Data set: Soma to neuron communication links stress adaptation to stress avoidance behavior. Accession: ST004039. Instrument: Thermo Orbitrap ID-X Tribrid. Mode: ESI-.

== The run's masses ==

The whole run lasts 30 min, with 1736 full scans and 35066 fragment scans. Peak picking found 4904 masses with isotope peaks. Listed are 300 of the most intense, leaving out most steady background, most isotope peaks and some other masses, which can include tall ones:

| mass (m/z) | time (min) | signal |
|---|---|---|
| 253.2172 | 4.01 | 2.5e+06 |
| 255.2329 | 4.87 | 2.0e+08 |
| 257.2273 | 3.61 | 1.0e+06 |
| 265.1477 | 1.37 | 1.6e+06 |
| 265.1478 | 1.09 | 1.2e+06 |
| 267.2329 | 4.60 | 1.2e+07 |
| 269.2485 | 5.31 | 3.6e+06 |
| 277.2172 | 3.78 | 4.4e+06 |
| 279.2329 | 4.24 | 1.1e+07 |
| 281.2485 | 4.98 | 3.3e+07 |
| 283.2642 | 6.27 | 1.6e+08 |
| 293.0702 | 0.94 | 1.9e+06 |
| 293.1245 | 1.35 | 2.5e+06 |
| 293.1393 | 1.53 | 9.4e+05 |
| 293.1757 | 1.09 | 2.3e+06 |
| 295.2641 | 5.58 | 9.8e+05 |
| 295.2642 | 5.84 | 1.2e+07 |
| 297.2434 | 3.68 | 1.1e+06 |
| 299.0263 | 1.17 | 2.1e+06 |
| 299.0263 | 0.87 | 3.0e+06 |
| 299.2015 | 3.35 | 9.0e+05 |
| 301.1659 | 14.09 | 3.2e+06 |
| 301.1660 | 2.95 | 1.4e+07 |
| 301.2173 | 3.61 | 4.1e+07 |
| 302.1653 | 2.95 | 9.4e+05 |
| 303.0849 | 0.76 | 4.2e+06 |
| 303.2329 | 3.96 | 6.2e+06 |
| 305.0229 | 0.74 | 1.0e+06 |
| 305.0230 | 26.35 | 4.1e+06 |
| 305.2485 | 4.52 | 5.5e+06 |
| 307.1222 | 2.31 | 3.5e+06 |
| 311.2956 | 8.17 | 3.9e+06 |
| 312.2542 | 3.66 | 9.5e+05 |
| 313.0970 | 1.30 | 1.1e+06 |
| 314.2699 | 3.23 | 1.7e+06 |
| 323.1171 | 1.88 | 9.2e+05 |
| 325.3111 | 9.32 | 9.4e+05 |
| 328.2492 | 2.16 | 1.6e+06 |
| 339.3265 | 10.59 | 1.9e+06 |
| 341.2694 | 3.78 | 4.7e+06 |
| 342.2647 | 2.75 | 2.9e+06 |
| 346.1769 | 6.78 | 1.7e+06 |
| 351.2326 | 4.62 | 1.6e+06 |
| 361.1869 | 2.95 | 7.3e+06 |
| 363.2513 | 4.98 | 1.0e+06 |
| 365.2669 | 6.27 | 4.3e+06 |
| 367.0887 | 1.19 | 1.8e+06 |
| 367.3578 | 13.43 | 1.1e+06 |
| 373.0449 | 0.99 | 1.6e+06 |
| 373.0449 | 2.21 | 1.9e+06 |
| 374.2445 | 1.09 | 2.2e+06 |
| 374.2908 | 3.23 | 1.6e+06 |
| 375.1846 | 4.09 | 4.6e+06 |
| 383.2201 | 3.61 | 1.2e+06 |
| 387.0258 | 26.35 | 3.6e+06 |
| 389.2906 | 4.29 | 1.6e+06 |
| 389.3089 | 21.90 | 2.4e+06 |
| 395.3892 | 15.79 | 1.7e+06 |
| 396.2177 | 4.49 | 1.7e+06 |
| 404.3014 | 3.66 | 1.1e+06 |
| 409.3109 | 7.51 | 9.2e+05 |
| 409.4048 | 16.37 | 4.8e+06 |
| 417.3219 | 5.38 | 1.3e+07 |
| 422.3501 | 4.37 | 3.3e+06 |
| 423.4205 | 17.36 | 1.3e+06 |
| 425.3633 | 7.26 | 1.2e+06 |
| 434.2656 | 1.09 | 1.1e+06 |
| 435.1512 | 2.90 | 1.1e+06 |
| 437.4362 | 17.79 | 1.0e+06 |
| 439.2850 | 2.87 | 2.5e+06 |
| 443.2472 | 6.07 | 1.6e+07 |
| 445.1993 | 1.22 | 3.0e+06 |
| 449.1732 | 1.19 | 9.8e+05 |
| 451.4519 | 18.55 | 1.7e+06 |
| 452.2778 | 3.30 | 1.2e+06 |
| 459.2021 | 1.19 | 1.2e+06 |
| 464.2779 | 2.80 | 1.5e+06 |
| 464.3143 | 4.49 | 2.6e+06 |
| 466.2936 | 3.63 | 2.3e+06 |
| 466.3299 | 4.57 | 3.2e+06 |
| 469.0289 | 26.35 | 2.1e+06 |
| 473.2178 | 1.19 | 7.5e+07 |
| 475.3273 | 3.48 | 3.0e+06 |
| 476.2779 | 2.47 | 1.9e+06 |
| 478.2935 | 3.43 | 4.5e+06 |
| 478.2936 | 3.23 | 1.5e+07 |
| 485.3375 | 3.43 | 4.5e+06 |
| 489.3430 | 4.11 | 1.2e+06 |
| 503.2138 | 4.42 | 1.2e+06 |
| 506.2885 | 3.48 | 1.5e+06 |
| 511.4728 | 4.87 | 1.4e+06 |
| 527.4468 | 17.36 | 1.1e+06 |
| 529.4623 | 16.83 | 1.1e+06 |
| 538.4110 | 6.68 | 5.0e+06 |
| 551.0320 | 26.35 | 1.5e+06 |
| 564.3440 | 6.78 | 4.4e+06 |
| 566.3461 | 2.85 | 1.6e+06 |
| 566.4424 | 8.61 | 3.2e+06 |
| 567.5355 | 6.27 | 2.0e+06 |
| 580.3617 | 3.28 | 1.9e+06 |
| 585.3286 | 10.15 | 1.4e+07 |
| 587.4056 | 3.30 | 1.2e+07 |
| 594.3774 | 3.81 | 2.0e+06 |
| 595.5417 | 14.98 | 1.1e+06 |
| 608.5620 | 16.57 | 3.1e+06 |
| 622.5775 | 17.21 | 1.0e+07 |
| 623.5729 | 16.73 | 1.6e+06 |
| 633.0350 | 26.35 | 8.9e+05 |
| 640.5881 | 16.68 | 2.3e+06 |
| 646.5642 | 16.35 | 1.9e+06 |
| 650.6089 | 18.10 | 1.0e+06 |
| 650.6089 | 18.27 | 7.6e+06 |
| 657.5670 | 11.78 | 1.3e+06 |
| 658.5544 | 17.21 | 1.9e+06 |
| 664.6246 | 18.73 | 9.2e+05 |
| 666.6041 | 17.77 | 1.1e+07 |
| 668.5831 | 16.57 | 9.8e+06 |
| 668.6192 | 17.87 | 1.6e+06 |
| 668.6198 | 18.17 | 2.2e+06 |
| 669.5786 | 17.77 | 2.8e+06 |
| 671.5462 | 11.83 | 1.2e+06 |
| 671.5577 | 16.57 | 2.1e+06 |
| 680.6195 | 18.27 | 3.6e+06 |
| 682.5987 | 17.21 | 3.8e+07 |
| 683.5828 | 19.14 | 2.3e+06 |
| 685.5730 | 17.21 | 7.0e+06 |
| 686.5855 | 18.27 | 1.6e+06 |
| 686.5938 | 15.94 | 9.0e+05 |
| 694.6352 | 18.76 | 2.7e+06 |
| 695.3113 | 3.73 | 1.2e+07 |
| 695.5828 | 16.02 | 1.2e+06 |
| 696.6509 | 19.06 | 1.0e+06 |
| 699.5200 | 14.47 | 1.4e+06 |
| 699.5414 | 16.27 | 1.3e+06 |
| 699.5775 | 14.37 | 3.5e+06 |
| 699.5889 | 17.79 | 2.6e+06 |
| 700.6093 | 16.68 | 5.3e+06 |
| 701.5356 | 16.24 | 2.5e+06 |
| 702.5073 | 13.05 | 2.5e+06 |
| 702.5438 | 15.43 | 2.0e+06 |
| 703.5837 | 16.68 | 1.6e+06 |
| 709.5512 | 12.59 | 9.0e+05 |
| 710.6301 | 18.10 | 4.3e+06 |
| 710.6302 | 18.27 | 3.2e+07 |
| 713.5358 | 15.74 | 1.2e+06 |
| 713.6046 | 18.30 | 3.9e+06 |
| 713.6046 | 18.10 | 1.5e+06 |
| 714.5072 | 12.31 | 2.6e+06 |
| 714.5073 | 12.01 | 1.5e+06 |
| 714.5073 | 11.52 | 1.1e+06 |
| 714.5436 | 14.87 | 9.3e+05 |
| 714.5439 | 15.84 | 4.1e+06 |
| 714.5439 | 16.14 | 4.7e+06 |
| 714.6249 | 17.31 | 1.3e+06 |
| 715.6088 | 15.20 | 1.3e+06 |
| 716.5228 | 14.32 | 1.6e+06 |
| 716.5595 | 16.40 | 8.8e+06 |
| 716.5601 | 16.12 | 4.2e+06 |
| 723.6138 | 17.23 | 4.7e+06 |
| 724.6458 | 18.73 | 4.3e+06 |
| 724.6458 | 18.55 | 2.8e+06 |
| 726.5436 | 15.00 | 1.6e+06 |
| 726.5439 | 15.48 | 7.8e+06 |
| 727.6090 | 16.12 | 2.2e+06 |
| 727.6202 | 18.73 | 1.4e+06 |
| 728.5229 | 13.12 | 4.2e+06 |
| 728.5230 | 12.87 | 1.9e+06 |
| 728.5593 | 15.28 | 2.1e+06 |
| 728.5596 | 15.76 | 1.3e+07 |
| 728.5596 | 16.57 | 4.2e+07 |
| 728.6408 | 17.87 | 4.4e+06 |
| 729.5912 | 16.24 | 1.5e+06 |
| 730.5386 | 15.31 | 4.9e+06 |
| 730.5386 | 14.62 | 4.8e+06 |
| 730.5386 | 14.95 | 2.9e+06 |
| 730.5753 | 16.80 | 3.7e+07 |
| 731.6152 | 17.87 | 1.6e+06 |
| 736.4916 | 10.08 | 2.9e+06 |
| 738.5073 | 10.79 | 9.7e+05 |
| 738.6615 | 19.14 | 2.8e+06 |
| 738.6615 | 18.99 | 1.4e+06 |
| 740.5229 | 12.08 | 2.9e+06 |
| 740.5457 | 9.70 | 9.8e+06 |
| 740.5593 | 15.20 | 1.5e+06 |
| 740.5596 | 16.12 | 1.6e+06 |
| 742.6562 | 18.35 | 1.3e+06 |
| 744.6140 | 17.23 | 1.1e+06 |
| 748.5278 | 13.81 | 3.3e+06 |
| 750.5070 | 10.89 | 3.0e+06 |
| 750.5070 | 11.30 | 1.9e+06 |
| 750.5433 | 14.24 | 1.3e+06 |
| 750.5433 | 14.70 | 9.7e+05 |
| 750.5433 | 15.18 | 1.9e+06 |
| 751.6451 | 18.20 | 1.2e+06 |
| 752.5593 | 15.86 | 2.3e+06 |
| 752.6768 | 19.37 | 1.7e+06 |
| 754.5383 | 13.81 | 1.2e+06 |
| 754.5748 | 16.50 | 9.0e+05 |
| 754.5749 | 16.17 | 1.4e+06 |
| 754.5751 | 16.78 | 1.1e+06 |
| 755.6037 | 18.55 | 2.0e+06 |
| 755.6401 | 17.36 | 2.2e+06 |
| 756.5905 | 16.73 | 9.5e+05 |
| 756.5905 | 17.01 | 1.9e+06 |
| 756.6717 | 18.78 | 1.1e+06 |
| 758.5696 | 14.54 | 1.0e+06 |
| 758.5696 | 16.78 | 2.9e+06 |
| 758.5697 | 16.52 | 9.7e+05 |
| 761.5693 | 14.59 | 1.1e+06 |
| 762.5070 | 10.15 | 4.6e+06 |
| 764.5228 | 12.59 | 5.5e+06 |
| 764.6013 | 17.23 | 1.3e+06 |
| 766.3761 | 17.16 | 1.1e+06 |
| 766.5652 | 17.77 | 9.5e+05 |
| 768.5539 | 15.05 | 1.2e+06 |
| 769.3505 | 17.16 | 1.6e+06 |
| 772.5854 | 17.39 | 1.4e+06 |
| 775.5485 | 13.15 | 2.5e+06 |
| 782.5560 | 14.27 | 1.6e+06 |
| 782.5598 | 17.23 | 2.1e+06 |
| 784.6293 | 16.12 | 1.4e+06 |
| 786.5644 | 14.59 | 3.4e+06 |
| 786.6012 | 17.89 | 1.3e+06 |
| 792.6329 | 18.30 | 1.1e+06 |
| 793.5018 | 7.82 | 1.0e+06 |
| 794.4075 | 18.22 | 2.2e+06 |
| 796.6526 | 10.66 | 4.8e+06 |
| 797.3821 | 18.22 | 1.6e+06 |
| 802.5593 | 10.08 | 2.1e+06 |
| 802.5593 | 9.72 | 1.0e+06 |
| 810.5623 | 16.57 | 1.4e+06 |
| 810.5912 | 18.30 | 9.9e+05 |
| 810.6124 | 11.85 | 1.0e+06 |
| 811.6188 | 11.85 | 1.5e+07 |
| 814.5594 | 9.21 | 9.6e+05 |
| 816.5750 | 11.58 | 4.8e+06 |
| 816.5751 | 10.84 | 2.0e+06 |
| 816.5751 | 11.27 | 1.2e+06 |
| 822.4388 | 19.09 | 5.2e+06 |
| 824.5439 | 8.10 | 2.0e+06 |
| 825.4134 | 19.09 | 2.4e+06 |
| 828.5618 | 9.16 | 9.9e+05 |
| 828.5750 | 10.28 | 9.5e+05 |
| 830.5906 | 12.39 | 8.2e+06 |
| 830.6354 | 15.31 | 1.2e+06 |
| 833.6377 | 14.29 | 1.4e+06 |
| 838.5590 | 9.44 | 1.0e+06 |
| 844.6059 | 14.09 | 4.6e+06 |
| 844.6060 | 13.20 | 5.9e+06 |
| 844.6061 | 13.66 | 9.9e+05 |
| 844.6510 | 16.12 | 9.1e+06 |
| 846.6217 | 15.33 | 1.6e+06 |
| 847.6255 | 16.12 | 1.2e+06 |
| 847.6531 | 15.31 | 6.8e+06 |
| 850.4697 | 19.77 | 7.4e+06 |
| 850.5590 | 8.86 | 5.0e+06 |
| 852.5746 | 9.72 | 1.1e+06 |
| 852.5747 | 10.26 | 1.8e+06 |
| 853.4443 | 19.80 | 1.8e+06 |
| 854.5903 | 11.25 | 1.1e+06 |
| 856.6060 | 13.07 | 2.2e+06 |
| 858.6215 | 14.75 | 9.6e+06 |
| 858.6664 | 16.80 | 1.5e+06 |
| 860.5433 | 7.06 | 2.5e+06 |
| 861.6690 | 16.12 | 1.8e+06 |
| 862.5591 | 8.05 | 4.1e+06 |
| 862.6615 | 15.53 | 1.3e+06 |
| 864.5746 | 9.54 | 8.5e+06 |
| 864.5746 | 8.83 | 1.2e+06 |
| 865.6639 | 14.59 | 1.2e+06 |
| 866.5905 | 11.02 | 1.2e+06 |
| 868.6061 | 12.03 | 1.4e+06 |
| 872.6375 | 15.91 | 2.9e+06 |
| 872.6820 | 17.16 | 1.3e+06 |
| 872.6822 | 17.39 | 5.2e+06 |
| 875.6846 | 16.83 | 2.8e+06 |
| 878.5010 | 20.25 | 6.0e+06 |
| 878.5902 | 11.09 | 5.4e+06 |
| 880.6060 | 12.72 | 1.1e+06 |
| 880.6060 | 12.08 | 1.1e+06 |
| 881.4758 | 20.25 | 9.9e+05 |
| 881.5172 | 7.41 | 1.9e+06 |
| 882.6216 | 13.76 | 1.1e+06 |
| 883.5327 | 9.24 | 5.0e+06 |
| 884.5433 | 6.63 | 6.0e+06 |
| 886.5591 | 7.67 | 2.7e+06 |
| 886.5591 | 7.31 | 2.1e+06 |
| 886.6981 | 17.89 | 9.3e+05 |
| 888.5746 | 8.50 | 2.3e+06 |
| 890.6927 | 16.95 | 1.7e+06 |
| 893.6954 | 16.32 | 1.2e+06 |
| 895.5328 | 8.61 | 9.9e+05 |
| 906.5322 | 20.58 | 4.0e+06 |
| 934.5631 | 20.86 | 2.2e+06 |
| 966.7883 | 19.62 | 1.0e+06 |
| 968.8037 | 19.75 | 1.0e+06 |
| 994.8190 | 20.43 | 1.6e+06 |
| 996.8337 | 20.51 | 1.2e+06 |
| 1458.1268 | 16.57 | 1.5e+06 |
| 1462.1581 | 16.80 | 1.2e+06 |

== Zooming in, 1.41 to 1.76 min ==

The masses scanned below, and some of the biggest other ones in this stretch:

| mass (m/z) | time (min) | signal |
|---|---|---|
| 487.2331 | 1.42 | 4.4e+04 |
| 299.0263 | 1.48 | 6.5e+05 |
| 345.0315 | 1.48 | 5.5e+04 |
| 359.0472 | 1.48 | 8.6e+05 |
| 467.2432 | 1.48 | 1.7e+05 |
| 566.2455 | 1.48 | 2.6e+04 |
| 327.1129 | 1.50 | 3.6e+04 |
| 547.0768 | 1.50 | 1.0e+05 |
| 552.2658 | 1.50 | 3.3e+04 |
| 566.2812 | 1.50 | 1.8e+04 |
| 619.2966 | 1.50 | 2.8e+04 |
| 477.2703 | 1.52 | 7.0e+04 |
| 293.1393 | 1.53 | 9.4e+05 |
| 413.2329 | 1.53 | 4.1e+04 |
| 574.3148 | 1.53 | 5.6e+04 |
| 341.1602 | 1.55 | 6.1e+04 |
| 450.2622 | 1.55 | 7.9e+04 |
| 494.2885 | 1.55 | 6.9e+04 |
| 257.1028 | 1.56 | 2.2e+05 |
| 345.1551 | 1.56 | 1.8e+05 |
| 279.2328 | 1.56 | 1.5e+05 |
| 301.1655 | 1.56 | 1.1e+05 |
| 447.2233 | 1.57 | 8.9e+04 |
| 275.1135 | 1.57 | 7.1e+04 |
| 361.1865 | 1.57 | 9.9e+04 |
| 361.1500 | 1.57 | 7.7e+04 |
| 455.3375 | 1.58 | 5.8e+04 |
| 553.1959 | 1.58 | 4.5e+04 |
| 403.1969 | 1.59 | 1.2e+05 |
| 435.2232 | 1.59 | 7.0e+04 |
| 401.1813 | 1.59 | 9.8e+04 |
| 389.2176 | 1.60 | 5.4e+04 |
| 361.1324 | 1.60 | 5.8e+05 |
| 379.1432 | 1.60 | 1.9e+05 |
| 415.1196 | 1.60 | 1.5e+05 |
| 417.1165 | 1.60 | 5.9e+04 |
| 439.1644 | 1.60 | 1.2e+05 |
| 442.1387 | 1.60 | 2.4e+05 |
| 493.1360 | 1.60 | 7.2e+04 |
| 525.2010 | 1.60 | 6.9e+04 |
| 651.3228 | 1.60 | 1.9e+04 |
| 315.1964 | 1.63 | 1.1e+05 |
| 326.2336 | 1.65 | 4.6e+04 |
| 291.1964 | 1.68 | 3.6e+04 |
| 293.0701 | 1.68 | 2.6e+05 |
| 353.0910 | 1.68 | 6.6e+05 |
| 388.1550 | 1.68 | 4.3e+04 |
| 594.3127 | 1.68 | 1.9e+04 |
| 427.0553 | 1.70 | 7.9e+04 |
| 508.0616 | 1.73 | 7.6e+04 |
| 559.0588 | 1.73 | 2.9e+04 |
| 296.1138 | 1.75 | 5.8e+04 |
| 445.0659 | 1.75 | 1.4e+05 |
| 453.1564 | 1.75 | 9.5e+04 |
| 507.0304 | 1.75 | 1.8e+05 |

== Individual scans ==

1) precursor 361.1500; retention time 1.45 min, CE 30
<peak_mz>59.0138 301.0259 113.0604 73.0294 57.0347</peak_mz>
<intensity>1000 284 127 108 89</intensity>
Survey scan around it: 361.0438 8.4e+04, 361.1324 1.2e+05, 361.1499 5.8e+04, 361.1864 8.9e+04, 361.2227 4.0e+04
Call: Ion formula C16H25O9-; adduct and structure open. A better scan would help confirm this. The spectrum may be mixed.
Annotated peaks: 113.0604 C6H9O2-; 73.0294 C3H5O2-; 59.0138 C2H3O2-; 57.0347 C3H5O-

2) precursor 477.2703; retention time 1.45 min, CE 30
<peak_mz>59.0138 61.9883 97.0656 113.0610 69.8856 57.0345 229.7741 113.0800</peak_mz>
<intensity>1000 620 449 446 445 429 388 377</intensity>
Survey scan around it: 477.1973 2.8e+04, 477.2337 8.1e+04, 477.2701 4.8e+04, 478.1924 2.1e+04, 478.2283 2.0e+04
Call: Ion formula probably C23H41O10-. This ion alone may not settle the call. The spectrum may be mixed.
Annotated peaks: 113.0610 C6H9O2-; 97.0656 C6H9O-; 59.0138 C2H3O2-; 57.0345 C3H5O-

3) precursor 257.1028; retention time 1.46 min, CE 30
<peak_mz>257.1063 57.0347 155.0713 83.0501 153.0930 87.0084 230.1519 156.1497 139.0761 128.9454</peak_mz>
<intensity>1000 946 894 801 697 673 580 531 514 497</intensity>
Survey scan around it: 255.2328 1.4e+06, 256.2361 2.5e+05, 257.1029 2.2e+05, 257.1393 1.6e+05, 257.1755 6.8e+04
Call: Ion formula probably C12H17O6-. The spectrum may be mixed.
Annotated peaks: 155.0713 C8H11O3-; 153.0930 C9H13O2-; 139.0761 C8H11O2-; 87.0084 C3H3O3-; 83.0501 C5H7O-; 57.0347 C3H5O-

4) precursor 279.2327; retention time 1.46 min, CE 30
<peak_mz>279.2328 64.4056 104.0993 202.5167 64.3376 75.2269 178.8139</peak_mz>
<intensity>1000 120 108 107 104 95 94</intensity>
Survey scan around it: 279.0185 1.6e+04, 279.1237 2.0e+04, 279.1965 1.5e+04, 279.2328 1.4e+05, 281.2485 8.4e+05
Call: Ion formula C18H31O2-; adduct and structure open. A better scan would help confirm this.

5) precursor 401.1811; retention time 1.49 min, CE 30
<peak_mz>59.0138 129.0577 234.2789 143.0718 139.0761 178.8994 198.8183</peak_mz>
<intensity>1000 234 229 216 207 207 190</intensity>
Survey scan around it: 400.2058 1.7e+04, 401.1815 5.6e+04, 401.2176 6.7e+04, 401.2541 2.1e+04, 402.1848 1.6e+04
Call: Ion formula probably C19H29O9-. The spectrum may be mixed.
Annotated peaks: 143.0718 C7H11O3-; 139.0761 C8H11O2-; 59.0138 C2H3O2-

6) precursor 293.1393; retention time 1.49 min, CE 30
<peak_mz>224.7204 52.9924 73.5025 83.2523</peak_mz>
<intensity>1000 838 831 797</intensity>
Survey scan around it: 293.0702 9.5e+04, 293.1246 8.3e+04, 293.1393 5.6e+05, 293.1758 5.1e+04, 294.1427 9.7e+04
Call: Ion formula probably C16H21O5-. A better scan would help confirm this. Some main peaks are unassigned, so the spectrum may be mixed.

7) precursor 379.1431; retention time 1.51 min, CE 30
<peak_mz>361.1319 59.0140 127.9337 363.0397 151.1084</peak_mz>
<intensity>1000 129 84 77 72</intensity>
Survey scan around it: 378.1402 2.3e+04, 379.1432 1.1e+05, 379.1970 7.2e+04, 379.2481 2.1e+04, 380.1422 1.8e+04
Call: Precursor loses H2O to 361.1319. Ranked ion formulas (unconfirmed): C19H24ClN2O4- 0.10. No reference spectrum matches. The spectrum may be mixed.

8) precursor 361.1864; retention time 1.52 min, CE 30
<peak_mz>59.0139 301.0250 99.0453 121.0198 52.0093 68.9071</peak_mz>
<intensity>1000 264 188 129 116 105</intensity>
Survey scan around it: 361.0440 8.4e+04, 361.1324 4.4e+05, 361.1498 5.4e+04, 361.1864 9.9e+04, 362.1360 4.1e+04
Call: Ion formula C17H29O8-; adduct and structure open.
Annotated peaks: 99.0453 C5H7O2-; 59.0139 C2H3O2-

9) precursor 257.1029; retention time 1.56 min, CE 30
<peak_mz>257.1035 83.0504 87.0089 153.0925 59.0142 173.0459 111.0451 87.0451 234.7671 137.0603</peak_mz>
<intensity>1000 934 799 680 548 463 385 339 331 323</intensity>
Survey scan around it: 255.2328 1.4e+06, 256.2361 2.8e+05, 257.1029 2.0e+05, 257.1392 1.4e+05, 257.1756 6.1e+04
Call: Ion formula C12H17O6-; adduct and structure open.
Annotated peaks: 257.1035 C12H17O6- (precursor); 173.0459 C7H9O5- (loss of C5H8O); 153.0925 C9H13O2-; 137.0603 C8H9O2-; 111.0451 C6H7O2-; 87.0451 C4H7O2-; 87.0089 C3H3O3-; 83.0504 C5H7O-; 59.0142 C2H3O2-

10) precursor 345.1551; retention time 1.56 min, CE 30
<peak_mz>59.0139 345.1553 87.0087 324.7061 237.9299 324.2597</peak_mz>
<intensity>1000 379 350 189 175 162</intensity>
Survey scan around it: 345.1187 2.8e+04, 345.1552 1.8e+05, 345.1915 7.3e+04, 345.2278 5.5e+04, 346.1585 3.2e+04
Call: Ion formula C16H25O8-; adduct and structure open.
Annotated peaks: 345.1553 C16H25O8- (precursor); 87.0087 C3H3O3-; 59.0139 C2H3O2-

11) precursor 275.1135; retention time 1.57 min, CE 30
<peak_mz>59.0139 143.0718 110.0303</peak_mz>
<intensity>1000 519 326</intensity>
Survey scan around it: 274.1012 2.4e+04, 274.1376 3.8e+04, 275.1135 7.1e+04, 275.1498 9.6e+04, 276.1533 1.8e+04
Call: Ion formula C12H19O7-; adduct and structure open.
Annotated peaks: 143.0718 C7H11O3-; 59.0139 C2H3O2-

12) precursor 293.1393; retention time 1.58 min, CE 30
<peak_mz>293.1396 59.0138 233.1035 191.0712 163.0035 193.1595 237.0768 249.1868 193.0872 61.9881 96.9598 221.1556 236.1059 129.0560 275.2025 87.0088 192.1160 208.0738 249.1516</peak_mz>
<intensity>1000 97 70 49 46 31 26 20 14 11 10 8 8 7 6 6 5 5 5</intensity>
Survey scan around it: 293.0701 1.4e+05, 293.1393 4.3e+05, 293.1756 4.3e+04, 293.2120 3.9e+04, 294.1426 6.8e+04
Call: Ion formula C16H21O5-; adduct and structure open.
Annotated peaks: 293.1396 C16H21O5- (precursor); 237.0768 C12H13O5- (loss of C4H8); 221.1556 C14H21O2- (loss of C2O3); 193.1595 C13H21O- (loss of C3O4); 193.0872 C11H13O3-; 191.0712 C11H11O3-; 129.0560 C6H9O3-; 87.0088 C3H3O3-; 59.0138 C2H3O2-

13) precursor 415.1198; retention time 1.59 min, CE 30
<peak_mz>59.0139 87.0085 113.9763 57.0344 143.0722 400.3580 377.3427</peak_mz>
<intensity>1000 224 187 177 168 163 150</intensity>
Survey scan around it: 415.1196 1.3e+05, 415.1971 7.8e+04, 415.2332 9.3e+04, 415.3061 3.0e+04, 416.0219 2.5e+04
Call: No confident formula. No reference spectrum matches. The spectrum may be mixed.

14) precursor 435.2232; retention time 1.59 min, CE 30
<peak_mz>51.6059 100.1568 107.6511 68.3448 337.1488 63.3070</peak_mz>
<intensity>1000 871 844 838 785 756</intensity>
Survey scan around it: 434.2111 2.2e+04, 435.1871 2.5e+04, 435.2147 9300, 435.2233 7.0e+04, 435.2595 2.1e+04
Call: Ion formula probably C20H35O10-. A better scan would help confirm this. Some main peaks are unassigned, so the spectrum may be mixed. The spectrum may be mixed.

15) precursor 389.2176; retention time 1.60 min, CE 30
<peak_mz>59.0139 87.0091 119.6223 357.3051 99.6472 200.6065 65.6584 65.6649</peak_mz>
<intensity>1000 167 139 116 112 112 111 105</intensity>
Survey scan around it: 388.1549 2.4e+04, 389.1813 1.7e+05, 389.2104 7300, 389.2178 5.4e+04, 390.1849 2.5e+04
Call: Ion formula C19H33O8-; adduct and structure open. The spectrum may be mixed.
Annotated peaks: 87.0091 C3H3O3-; 59.0139 C2H3O2-

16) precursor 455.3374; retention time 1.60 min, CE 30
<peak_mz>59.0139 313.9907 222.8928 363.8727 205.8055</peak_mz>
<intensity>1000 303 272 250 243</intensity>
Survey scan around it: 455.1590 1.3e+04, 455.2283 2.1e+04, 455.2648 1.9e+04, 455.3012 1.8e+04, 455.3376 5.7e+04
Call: Ion formula probably C26H47O6-. Some main peaks are unassigned, so the spectrum may be mixed. The spectrum may be mixed.

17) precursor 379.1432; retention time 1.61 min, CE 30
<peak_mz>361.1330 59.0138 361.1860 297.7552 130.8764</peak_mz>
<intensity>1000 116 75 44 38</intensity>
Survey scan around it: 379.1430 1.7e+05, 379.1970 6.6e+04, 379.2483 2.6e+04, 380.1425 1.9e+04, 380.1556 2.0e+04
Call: Precursor loses H2O to 361.1330. No confident formula. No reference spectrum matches.

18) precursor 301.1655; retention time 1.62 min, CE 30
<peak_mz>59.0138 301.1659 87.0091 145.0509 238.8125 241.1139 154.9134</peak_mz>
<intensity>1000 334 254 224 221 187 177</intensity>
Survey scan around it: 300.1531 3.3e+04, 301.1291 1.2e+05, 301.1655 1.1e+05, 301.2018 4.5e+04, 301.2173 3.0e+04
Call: Ion formula C15H25O6-; adduct and structure open.
Annotated peaks: 301.1659 C15H25O6- (precursor); 145.0509 C6H9O4-; 87.0091 C3H3O3-; 59.0138 C2H3O2-

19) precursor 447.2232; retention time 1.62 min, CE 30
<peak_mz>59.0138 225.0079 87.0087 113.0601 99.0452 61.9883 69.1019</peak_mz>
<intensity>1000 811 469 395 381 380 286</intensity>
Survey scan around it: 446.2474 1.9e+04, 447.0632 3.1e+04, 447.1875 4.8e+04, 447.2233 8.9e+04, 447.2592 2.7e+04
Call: Ion formula C21H35O10-; adduct and structure open.
Annotated peaks: 113.0601 C6H9O2-; 99.0452 C5H7O2-; 87.0087 C3H3O3-; 59.0138 C2H3O2-

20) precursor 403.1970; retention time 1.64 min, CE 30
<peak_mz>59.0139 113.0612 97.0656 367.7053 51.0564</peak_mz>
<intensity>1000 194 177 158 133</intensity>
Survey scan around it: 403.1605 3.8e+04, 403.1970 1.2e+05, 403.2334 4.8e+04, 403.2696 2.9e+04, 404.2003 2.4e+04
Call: Ion formula C19H31O9-; adduct and structure open.
Annotated peaks: 113.0612 C6H9O2-; 97.0656 C6H9O-; 59.0139 C2H3O2-

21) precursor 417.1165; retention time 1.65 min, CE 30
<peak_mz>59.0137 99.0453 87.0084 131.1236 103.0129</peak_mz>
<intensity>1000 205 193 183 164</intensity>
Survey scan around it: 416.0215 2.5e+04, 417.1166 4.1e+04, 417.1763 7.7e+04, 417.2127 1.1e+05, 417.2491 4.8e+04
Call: Ranked ion formulas (unconfirmed): C14H26O12P- 0.72. Assuming C14H26O12P-: peaks explained: 99.0453 C5H7O2-, 87.0084 C3H3O3-, 59.0137 C2H3O2-. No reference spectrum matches. The spectrum may be mixed.

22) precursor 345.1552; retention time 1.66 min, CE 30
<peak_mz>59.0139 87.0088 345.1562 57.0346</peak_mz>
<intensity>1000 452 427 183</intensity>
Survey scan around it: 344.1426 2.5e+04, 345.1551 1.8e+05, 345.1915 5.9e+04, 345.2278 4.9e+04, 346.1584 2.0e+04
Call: Ion formula C16H25O8-; adduct and structure open.
Annotated peaks: 345.1562 C16H25O8- (precursor); 87.0088 C3H3O3-; 59.0139 C2H3O2-; 57.0346 C3H5O-

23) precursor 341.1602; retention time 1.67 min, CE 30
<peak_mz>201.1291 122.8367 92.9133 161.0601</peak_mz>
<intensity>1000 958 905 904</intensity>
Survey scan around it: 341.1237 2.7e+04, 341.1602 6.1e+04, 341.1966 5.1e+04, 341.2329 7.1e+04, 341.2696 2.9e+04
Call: Ion formula C17H25O7-; adduct and structure open.
Annotated peaks: 201.1291 C14H17O-; 161.0601 C10H9O2-

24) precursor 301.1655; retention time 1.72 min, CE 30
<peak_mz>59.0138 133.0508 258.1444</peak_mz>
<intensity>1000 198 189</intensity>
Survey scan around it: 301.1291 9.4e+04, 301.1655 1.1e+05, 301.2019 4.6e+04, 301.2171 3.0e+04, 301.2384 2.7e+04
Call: Ion formula C15H25O6-; adduct and structure open.
Annotated peaks: 133.0508 C5H9O4-; 59.0138 C2H3O2-

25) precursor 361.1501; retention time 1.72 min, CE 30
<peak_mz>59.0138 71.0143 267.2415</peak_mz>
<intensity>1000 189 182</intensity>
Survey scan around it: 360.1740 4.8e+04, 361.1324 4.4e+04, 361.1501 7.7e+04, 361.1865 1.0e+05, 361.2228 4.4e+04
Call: Ion formula C16H25O9-; adduct and structure open.
Annotated peaks: 71.0143 C3H3O2-; 59.0138 C2H3O2-

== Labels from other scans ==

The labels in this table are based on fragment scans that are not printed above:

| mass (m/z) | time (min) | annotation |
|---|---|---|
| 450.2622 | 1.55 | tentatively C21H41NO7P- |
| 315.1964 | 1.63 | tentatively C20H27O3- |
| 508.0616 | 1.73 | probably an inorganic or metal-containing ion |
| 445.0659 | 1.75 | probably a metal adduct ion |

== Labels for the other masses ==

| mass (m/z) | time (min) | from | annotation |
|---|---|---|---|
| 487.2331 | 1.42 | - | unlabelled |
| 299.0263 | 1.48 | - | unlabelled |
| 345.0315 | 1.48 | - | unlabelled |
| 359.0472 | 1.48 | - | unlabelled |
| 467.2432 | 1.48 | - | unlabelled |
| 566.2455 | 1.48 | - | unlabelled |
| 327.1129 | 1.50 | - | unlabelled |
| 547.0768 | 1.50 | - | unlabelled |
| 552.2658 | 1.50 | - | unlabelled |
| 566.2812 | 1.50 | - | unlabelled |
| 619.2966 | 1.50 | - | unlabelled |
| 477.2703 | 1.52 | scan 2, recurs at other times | tentatively C23H41O10- (the spectrum may be mixed) (perhaps background, or a peak's tail) |
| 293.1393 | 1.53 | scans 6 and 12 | tentatively C16H21O5- (the spectrum may be mixed) |
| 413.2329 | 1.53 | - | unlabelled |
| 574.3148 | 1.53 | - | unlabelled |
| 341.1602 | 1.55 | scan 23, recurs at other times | C17H25O7- (perhaps background, or a peak's tail) |
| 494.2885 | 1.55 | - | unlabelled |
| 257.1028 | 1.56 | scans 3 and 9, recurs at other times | tentatively C12H17O6- (the spectrum may be mixed) (perhaps background, or a peak's tail) |
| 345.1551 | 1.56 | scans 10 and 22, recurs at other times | C16H25O8- (perhaps background, or a peak's tail) |
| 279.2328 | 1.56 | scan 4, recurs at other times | probably C18H31O2- (perhaps background, or a peak's tail) |
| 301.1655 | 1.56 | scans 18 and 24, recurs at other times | C15H25O6- (perhaps background, or a peak's tail) |
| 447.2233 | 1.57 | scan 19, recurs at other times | C21H35O10- (perhaps background, or a peak's tail) |
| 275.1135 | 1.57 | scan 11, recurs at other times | C12H19O7- (perhaps background, or a peak's tail) |
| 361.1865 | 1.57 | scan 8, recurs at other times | C17H29O8- (perhaps background, or a peak's tail) |
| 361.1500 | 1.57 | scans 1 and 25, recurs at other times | probably C16H25O9- (the spectrum may be mixed) (perhaps background, or a peak's tail) |
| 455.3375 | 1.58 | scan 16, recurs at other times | tentatively C26H47O6- (the spectrum may be mixed) (perhaps background, or a peak's tail) |
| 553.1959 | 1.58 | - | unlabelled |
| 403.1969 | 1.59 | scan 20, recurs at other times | C19H31O9- (perhaps background, or a peak's tail) |
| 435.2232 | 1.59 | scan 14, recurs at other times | tentatively C20H35O10- (the spectrum may be mixed) (perhaps background, or a peak's tail) |
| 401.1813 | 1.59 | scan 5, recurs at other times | tentatively C19H29O9- (the spectrum may be mixed) (perhaps background, or a peak's tail) |
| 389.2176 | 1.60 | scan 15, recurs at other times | C19H33O8- (the spectrum may be mixed) (perhaps background, or a peak's tail) |
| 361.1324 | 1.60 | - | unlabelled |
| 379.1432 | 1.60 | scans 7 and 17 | unlabelled |
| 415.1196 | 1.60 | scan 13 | unlabelled |
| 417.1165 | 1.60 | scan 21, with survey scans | probably an isotope peak of 415.1196 |
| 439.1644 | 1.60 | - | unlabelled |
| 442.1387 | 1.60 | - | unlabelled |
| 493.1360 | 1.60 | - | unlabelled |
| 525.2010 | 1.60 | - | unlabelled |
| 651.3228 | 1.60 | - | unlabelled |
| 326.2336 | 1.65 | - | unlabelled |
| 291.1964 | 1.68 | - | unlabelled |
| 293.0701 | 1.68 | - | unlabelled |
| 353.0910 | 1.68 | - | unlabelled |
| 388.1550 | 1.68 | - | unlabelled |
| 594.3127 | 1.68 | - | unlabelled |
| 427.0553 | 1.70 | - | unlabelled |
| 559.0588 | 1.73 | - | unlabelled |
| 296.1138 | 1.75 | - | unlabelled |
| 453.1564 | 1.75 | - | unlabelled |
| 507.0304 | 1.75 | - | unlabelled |